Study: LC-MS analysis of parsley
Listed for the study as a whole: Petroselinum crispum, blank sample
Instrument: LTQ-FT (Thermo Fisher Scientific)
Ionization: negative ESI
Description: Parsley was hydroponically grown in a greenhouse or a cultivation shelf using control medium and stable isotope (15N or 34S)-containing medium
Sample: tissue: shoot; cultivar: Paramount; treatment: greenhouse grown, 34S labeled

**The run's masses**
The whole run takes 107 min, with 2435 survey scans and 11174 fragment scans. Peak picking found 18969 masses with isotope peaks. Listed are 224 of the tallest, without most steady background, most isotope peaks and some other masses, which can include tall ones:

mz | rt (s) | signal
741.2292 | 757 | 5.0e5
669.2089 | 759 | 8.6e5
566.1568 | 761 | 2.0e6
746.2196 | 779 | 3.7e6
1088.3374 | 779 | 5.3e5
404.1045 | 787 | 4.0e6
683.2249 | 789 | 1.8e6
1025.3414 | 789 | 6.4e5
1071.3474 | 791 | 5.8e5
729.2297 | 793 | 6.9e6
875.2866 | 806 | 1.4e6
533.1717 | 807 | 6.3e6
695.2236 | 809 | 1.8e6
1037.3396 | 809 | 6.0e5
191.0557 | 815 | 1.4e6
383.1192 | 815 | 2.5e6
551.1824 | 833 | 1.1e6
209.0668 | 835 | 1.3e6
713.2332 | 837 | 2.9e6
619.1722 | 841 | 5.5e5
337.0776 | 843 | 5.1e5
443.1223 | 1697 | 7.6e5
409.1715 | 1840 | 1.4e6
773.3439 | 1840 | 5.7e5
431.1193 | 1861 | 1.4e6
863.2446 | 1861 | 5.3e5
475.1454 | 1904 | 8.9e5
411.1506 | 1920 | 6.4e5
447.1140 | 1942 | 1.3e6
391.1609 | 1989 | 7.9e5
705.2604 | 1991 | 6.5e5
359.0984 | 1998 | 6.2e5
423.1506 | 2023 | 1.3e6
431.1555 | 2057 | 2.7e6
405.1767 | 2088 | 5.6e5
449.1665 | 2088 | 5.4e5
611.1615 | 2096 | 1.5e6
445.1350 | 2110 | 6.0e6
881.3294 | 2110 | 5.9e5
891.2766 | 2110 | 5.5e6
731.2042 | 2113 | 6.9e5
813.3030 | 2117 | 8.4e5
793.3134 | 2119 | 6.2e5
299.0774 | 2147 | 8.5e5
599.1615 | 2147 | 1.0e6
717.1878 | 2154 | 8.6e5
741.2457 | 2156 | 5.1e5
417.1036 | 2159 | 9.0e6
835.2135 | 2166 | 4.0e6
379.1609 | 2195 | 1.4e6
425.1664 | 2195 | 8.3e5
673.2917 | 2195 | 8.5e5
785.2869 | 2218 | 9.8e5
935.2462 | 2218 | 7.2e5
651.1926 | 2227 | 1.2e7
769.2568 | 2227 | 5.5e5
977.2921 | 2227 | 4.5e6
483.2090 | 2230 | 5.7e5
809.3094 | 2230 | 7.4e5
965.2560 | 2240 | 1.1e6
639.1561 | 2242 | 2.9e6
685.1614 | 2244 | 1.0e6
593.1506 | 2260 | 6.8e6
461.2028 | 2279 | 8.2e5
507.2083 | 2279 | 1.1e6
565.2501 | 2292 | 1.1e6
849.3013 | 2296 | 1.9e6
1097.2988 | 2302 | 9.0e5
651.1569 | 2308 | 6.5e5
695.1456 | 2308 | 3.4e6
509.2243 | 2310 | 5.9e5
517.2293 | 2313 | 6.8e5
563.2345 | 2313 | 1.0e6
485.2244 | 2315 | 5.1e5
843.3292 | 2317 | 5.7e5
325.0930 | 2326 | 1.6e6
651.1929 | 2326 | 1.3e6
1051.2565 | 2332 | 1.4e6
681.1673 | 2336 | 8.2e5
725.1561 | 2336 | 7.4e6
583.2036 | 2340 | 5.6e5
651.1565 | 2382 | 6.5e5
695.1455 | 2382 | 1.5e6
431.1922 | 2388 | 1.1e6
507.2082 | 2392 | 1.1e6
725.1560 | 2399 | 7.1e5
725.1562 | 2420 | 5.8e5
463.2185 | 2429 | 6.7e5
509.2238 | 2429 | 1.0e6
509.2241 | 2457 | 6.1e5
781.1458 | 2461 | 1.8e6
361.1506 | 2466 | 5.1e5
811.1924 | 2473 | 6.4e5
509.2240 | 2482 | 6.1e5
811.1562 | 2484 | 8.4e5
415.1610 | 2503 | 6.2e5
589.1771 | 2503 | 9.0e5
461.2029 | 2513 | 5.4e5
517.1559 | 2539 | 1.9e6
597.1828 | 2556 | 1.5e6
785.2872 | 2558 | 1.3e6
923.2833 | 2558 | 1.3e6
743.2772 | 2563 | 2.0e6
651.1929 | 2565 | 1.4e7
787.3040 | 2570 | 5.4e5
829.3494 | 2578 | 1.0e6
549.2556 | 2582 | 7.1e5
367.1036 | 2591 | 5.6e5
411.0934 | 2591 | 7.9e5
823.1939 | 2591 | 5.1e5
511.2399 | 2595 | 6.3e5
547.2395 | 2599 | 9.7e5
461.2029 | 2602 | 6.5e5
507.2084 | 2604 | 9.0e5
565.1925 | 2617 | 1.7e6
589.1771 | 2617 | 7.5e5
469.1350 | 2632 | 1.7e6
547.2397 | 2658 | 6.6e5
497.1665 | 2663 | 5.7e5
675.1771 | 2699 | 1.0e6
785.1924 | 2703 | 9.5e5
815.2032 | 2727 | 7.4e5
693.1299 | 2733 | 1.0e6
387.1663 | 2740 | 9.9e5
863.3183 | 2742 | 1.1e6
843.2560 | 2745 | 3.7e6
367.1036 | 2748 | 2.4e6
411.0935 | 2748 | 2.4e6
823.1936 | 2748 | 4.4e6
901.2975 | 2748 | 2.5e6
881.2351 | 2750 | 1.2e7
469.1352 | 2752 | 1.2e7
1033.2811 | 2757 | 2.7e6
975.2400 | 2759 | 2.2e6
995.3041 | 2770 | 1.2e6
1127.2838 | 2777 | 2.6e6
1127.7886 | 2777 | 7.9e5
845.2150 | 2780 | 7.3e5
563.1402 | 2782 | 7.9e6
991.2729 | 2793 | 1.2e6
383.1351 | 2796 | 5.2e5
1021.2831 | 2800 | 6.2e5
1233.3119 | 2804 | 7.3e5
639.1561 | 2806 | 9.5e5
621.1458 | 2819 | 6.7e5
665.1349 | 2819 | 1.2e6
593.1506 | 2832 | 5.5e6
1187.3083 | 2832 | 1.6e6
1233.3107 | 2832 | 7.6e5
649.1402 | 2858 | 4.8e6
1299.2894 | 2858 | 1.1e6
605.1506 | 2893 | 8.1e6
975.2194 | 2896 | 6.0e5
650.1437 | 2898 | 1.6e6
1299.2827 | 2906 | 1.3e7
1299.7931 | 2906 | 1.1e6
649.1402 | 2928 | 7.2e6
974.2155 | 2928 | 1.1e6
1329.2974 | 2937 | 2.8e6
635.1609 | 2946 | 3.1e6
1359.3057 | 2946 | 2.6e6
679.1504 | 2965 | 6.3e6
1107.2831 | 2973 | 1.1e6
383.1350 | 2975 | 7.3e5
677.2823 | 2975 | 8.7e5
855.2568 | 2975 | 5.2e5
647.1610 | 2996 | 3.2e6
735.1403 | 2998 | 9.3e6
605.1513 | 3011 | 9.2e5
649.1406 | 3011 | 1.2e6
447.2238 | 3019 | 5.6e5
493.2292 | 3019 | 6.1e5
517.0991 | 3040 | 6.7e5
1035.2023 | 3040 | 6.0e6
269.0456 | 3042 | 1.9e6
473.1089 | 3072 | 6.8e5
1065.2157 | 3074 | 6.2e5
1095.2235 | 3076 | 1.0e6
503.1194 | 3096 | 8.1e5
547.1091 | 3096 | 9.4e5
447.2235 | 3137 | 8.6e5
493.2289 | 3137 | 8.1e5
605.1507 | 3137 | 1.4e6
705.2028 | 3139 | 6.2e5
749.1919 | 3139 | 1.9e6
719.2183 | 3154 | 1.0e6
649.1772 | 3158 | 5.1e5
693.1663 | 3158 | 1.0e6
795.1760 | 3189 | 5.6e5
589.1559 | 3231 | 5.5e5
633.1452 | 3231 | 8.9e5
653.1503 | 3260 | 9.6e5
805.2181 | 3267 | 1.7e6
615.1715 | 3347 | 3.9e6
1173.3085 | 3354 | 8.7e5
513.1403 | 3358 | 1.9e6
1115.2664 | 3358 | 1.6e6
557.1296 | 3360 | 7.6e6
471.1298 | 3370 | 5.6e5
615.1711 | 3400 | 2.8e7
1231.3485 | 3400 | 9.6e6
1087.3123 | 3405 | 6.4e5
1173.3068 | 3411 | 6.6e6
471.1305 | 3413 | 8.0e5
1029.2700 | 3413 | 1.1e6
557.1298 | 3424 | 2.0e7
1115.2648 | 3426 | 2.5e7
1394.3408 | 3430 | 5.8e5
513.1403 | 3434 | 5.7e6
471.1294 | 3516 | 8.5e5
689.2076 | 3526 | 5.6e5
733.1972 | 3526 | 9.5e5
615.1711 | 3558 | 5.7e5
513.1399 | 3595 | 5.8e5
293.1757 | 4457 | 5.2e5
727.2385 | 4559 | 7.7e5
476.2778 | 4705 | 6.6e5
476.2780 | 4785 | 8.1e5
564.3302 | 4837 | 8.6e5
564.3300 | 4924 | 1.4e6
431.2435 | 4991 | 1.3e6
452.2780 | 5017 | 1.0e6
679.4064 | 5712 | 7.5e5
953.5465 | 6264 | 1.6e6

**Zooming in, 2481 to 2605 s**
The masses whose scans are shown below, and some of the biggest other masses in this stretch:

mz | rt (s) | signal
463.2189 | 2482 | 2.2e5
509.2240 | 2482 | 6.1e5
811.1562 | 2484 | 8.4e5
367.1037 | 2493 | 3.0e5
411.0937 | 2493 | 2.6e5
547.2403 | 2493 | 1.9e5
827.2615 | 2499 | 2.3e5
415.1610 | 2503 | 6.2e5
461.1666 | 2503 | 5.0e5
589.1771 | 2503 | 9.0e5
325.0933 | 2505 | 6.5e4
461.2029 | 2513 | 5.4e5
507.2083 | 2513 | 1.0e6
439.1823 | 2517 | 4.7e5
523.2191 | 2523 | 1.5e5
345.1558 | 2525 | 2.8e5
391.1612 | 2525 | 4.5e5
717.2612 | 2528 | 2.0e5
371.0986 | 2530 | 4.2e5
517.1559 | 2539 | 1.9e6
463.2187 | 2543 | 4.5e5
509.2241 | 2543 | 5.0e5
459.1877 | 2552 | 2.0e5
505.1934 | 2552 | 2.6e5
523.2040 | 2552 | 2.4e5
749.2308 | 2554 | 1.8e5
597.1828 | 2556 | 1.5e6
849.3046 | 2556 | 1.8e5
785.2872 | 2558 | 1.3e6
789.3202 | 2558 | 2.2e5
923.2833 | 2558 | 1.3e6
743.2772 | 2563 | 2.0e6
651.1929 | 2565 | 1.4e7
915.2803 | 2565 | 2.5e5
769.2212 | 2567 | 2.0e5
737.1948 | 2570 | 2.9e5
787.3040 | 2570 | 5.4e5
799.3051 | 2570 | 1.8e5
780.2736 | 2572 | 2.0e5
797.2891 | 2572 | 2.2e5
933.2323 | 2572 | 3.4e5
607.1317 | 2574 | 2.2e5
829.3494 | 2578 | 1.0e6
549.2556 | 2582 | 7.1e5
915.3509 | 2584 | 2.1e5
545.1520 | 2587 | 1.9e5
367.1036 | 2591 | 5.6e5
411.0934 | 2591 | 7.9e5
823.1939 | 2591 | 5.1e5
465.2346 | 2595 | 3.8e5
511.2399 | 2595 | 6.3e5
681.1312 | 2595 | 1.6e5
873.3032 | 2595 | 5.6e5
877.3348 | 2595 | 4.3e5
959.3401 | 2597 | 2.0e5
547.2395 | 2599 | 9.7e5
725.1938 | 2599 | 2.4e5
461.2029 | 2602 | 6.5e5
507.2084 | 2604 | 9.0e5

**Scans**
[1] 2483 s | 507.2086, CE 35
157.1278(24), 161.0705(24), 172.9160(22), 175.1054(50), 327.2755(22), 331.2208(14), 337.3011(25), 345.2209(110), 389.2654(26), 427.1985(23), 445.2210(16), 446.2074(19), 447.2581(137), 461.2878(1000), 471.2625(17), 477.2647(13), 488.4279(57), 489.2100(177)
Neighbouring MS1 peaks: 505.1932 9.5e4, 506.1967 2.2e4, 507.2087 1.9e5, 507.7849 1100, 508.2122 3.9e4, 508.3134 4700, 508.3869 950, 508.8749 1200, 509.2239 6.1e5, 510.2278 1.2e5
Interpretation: Tentative composition C22H35O13-. This scan alone may not settle the call. Much of the strong signal is not assigned to this ion.

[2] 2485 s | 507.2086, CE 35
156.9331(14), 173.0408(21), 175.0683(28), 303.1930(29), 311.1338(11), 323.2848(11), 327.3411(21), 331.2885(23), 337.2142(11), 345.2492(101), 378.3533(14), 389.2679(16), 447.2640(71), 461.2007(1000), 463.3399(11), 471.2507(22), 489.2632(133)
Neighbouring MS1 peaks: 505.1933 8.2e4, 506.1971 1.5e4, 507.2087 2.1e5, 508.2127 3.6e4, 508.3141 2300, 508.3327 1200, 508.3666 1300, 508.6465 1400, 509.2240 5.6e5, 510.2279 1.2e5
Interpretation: Tentative composition C22H35O13-. This scan alone may not settle the call.

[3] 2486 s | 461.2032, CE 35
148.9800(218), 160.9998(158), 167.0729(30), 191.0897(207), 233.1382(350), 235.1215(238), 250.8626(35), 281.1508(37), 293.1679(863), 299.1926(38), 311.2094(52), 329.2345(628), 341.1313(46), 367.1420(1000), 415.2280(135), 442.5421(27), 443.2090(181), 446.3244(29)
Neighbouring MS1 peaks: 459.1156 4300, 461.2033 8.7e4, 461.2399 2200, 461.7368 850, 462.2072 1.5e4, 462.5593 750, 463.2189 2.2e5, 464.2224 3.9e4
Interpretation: Tentative composition C21H33O11-. This ion alone may not settle the call. Much of the strong signal is not assigned to this ion.

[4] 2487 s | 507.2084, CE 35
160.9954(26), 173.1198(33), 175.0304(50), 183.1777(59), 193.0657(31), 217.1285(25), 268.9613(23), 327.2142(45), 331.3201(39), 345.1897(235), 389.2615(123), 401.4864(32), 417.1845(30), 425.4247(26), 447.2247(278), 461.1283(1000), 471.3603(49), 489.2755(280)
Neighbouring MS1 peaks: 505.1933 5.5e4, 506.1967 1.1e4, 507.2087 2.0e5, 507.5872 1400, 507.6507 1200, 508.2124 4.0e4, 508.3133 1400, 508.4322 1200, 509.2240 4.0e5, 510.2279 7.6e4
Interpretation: Tentative composition C22H35O13-. This scan alone may not settle the call. Much of the strong signal is not assigned to this ion.

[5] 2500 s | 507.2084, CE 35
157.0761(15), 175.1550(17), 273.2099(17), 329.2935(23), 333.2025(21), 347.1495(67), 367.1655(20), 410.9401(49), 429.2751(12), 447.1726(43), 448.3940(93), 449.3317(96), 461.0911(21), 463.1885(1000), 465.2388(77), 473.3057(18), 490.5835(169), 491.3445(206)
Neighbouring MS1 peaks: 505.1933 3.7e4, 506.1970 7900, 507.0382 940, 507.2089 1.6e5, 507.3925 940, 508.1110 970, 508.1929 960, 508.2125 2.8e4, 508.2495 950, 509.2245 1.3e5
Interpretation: Tentative composition C22H35O13-. This scan alone may not settle the call. Much of the strong signal is not assigned to this ion.

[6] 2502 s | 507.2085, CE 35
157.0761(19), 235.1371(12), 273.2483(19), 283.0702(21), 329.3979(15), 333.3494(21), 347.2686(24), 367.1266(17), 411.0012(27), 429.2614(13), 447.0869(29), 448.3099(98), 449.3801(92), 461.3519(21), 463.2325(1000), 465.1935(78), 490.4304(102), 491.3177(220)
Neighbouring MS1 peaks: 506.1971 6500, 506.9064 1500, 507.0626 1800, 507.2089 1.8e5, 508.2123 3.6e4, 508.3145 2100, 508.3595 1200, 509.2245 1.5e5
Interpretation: Tentative composition C22H35O13-. This scan alone may not settle the call. Much of the strong signal is not assigned to this ion.

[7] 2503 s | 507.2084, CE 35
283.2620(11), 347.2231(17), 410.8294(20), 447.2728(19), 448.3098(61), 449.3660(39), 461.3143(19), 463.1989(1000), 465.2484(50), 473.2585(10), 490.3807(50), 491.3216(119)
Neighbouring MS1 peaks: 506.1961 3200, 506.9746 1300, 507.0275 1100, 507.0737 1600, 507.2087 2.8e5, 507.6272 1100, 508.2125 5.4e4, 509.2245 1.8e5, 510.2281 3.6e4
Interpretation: Tentative composition C22H35O13-. This scan alone may not settle the call. Much of the strong signal is not assigned to this ion.

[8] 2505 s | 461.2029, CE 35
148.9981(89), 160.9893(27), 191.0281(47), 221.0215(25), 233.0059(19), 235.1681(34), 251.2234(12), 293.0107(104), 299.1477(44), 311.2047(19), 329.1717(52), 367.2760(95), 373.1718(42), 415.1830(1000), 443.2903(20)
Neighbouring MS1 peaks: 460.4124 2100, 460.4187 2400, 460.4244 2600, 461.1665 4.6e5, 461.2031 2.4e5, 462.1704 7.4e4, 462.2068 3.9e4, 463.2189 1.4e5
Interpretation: Tentative composition C21H33O11-. This ion alone may not settle the call. Much of the strong signal is not assigned to this ion. The spectrum may be mixed.

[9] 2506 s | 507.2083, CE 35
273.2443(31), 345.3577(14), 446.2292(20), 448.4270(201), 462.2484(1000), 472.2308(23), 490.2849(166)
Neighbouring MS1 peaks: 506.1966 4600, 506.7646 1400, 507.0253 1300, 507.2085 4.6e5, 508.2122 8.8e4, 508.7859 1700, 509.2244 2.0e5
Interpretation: Tentative composition C22H35O13-. This scan alone may not settle the call. Much of the strong signal is not assigned to this ion.

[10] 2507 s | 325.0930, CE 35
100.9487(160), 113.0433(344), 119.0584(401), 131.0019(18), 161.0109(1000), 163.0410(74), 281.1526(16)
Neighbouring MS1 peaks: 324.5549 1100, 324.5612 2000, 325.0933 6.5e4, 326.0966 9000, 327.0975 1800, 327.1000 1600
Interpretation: Tentative composition C15H17O8-. This scan alone may not settle the call. Much of the strong signal is not assigned to this ion.

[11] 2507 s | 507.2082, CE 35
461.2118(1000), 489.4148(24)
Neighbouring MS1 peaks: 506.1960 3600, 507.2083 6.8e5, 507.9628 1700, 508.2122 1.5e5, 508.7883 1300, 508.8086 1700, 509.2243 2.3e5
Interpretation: Tentative composition C22H35O13-. This scan alone may not settle the call. Much of the strong signal is not assigned to this ion.

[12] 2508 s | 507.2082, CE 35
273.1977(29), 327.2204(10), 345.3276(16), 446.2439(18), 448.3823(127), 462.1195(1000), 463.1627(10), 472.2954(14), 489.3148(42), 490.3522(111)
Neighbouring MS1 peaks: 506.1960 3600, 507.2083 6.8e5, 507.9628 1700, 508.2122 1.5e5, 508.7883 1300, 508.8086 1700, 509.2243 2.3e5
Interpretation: Tentative composition C22H35O13-. This scan alone may not settle the call. Much of the strong signal is not assigned to this ion.

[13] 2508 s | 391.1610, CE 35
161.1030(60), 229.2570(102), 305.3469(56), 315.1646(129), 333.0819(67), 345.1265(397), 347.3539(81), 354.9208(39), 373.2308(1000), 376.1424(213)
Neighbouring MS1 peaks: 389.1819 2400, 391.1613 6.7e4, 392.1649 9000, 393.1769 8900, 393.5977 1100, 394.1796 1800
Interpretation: Tentative composition C17H27O10-. This ion alone may not settle the call. Much of the strong signal is not assigned to this ion.

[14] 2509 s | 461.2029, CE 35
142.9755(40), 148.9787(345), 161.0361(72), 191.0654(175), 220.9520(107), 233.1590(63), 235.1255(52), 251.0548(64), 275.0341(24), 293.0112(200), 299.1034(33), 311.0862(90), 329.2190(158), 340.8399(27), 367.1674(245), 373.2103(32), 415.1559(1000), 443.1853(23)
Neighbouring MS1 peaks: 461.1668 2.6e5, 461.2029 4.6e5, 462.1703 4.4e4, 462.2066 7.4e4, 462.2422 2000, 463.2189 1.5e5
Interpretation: Tentative composition C21H33O11-. This ion alone may not settle the call. Much of the strong signal is not assigned to this ion.

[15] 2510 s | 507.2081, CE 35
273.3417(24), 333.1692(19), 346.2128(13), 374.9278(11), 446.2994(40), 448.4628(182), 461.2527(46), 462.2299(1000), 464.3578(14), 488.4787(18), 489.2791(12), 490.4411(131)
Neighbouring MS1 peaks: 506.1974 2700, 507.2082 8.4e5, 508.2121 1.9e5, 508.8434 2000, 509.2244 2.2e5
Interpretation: Tentative composition C22H35O13-. This scan alone may not settle the call. Much of the strong signal is not assigned to this ion.

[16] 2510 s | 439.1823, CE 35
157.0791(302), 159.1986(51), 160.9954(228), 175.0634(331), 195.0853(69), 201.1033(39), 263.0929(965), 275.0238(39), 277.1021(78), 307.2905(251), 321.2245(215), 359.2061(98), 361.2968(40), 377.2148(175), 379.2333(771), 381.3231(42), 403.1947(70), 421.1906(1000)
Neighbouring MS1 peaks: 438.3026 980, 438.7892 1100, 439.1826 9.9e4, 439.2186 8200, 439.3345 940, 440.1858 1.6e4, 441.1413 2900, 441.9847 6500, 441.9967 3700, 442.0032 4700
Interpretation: The ion is C18H31O12-. This scan alone may not settle the call. Much of the strong signal is not assigned to this ion.

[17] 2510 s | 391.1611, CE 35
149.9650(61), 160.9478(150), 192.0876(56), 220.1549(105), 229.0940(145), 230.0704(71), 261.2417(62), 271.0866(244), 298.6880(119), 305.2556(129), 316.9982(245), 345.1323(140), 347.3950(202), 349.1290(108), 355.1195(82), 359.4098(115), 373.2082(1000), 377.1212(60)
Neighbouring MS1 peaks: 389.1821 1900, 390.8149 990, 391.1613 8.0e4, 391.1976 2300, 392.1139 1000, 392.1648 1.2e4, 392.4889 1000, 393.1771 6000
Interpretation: Tentative composition C17H27O10-. This ion alone may not settle the call. Much of the strong signal is not assigned to this ion.

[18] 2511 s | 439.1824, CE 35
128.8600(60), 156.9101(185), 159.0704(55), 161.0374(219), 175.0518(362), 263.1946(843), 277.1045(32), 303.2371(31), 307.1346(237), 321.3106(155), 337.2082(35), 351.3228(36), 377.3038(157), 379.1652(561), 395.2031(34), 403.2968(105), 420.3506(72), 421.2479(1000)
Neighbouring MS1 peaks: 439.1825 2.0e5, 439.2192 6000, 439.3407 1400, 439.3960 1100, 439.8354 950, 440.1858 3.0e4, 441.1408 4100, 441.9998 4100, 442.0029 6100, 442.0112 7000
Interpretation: The ion is C18H31O12-. This scan alone may not settle the call. Much of the strong signal is not assigned to this ion.

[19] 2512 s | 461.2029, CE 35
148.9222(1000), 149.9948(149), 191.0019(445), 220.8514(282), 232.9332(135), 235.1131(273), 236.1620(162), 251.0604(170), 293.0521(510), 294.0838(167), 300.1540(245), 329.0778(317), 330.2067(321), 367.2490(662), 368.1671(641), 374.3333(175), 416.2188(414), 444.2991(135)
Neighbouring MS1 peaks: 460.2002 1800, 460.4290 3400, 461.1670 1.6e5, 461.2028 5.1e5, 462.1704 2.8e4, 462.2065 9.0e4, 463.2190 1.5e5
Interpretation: Tentative composition C21H33O11-. This ion alone may not settle the call. Much of the strong signal is not assigned to this ion.

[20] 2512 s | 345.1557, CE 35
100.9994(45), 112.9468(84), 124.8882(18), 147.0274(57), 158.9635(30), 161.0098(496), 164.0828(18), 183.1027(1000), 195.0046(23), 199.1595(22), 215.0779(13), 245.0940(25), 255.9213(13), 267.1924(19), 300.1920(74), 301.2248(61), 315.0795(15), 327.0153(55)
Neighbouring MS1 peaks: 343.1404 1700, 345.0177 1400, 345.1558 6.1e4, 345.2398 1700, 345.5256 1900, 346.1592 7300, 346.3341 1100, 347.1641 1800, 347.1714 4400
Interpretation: Ion C16H25O8-, likely [M-H]- of C16H26O8; structure open. This scan alone may not settle the call.
Fragment ions:
183.1027 = C10H15O3-
161.0098 = C5H5O6-

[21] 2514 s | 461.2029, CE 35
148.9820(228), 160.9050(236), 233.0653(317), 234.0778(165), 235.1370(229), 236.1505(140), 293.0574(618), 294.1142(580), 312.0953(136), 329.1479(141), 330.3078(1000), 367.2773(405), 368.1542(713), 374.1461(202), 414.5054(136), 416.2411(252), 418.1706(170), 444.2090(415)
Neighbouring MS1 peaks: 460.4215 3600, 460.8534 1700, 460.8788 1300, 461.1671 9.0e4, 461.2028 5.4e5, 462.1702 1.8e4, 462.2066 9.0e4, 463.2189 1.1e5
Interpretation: Tentative composition C21H33O11-. This ion alone may not settle the call. Much of the strong signal is not assigned to this ion.

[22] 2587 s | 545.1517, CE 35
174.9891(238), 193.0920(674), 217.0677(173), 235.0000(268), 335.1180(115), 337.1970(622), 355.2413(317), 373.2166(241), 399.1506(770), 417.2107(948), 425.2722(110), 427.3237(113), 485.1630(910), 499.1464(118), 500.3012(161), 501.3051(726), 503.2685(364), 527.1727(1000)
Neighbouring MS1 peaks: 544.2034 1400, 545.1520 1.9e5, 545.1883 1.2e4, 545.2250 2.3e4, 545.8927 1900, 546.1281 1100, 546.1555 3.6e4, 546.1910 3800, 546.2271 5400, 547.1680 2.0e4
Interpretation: Precursor loses CH2O2 to 499.1464. Formula: undetermined. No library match.

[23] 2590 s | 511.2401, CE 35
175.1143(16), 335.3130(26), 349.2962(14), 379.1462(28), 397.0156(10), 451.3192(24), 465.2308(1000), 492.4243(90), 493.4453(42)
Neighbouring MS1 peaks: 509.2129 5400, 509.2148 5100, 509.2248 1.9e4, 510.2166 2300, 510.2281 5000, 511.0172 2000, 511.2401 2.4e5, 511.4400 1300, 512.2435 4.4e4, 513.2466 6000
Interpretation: Tentative composition C22H39O13-. This scan alone may not settle the call.

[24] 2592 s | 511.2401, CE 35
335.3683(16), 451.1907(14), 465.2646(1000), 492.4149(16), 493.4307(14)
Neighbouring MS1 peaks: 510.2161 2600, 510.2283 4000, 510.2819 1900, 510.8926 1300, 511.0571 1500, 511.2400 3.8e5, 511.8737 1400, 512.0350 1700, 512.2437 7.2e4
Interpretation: Tentative composition C22H39O13-. This scan alone may not settle the call. Much of the strong signal is not assigned to this ion.

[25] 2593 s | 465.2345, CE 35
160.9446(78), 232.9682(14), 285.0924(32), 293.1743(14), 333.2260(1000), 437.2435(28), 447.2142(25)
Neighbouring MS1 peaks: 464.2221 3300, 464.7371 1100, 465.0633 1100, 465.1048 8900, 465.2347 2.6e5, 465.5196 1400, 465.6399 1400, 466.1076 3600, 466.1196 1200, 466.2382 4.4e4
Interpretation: Comes out with scan 23, and the two masses fit one molecule, C21H38O11, as [M+HCOO]- there and [M-H]- here. That would make the ion C21H37O11-.

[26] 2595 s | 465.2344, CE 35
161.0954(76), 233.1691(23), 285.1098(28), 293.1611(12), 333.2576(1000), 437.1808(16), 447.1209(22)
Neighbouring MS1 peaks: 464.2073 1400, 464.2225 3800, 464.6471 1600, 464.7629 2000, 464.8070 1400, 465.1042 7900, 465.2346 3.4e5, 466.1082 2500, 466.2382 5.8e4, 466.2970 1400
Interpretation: Appears at about the same time as scan 23, and the two masses fit one molecule, C21H38O11, as [M+HCOO]- there and [M-H]- here. The ion is then C21H37O11-.

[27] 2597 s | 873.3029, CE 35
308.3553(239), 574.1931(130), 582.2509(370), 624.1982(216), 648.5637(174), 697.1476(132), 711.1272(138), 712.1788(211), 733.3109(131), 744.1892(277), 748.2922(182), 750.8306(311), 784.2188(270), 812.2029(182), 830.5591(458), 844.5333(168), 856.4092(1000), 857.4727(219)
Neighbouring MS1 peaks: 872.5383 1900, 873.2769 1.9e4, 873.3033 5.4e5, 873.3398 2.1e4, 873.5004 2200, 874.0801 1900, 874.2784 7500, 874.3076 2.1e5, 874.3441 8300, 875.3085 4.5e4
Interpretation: Tentative composition C39H53O22-. This scan alone may not settle the call. Much of the strong signal is not assigned to this ion.

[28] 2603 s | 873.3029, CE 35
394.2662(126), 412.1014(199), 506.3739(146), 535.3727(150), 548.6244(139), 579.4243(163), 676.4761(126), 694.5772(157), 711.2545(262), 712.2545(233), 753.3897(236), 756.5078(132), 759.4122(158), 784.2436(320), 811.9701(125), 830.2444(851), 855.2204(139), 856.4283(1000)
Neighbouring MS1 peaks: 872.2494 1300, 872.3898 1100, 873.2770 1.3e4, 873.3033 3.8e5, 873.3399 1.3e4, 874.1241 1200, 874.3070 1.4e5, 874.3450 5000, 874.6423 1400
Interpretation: Tentative composition C39H53O22-. Much of the strong signal is not assigned to this ion.

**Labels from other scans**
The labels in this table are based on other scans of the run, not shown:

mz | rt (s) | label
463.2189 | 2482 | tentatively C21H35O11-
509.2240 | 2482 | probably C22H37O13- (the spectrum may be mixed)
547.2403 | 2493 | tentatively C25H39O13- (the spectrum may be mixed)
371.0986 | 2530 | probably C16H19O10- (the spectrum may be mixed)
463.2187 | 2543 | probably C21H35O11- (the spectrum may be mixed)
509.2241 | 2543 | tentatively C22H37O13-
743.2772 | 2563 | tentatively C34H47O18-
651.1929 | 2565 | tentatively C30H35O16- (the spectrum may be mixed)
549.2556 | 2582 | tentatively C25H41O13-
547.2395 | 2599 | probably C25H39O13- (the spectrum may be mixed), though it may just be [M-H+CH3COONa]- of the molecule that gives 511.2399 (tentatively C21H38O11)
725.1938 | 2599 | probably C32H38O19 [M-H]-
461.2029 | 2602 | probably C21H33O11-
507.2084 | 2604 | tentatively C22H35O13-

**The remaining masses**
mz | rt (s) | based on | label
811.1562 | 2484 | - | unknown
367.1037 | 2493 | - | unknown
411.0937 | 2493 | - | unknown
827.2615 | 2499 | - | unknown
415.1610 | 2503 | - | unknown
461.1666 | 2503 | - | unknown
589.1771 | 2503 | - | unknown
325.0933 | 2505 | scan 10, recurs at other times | tentatively C15H17O8- (the spectrum may be mixed) (perhaps background, or a peak's tail)
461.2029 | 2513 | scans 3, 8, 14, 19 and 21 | tentatively C21H33O11- (the spectrum may be mixed)
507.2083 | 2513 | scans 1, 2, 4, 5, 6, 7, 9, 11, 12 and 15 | tentatively C22H35O13- (the spectrum may be mixed)
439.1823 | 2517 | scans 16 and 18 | probably C18H31O12- (the spectrum may be mixed)
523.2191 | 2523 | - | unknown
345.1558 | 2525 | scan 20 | probably C16H26O8 [M-H]-
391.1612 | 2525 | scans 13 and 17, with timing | probably [M+HCOO]- of the molecule that gives 345.1558 (C16H26O8)
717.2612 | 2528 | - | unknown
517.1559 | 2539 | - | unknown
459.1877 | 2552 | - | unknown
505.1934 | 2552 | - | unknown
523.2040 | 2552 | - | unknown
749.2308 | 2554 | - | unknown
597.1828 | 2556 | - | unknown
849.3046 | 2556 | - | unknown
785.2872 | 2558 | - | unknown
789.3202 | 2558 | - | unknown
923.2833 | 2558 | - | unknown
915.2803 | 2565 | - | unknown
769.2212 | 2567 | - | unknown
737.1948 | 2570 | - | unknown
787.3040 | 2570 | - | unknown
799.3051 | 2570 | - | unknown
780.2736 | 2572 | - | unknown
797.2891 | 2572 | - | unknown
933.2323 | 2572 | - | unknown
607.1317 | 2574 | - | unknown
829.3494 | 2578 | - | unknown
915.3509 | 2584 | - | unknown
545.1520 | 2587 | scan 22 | unknown
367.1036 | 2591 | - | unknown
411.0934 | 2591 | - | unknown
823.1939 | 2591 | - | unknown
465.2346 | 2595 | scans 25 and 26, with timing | probably [M-H]- of the molecule that gives 511.2399 (tentatively C21H38O11)
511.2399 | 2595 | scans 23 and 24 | tentatively C22H39O13-, which with 465.2346 fits [M+HCOO]- of C21H38O11
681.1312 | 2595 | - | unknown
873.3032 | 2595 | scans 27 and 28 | tentatively C39H53O22- (the spectrum may be mixed)
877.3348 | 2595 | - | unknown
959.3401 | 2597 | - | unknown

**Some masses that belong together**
- At 2525 s, 2 masses probably come from one molecule, C16H26O8: 345.1558 [M-H]- and 391.1612 [M+HCOO]-.
- At 2595 s, 2 masses probably come from one molecule, C21H38O11: 511.2399 [M+HCOO]- and 465.2346 [M-H]-.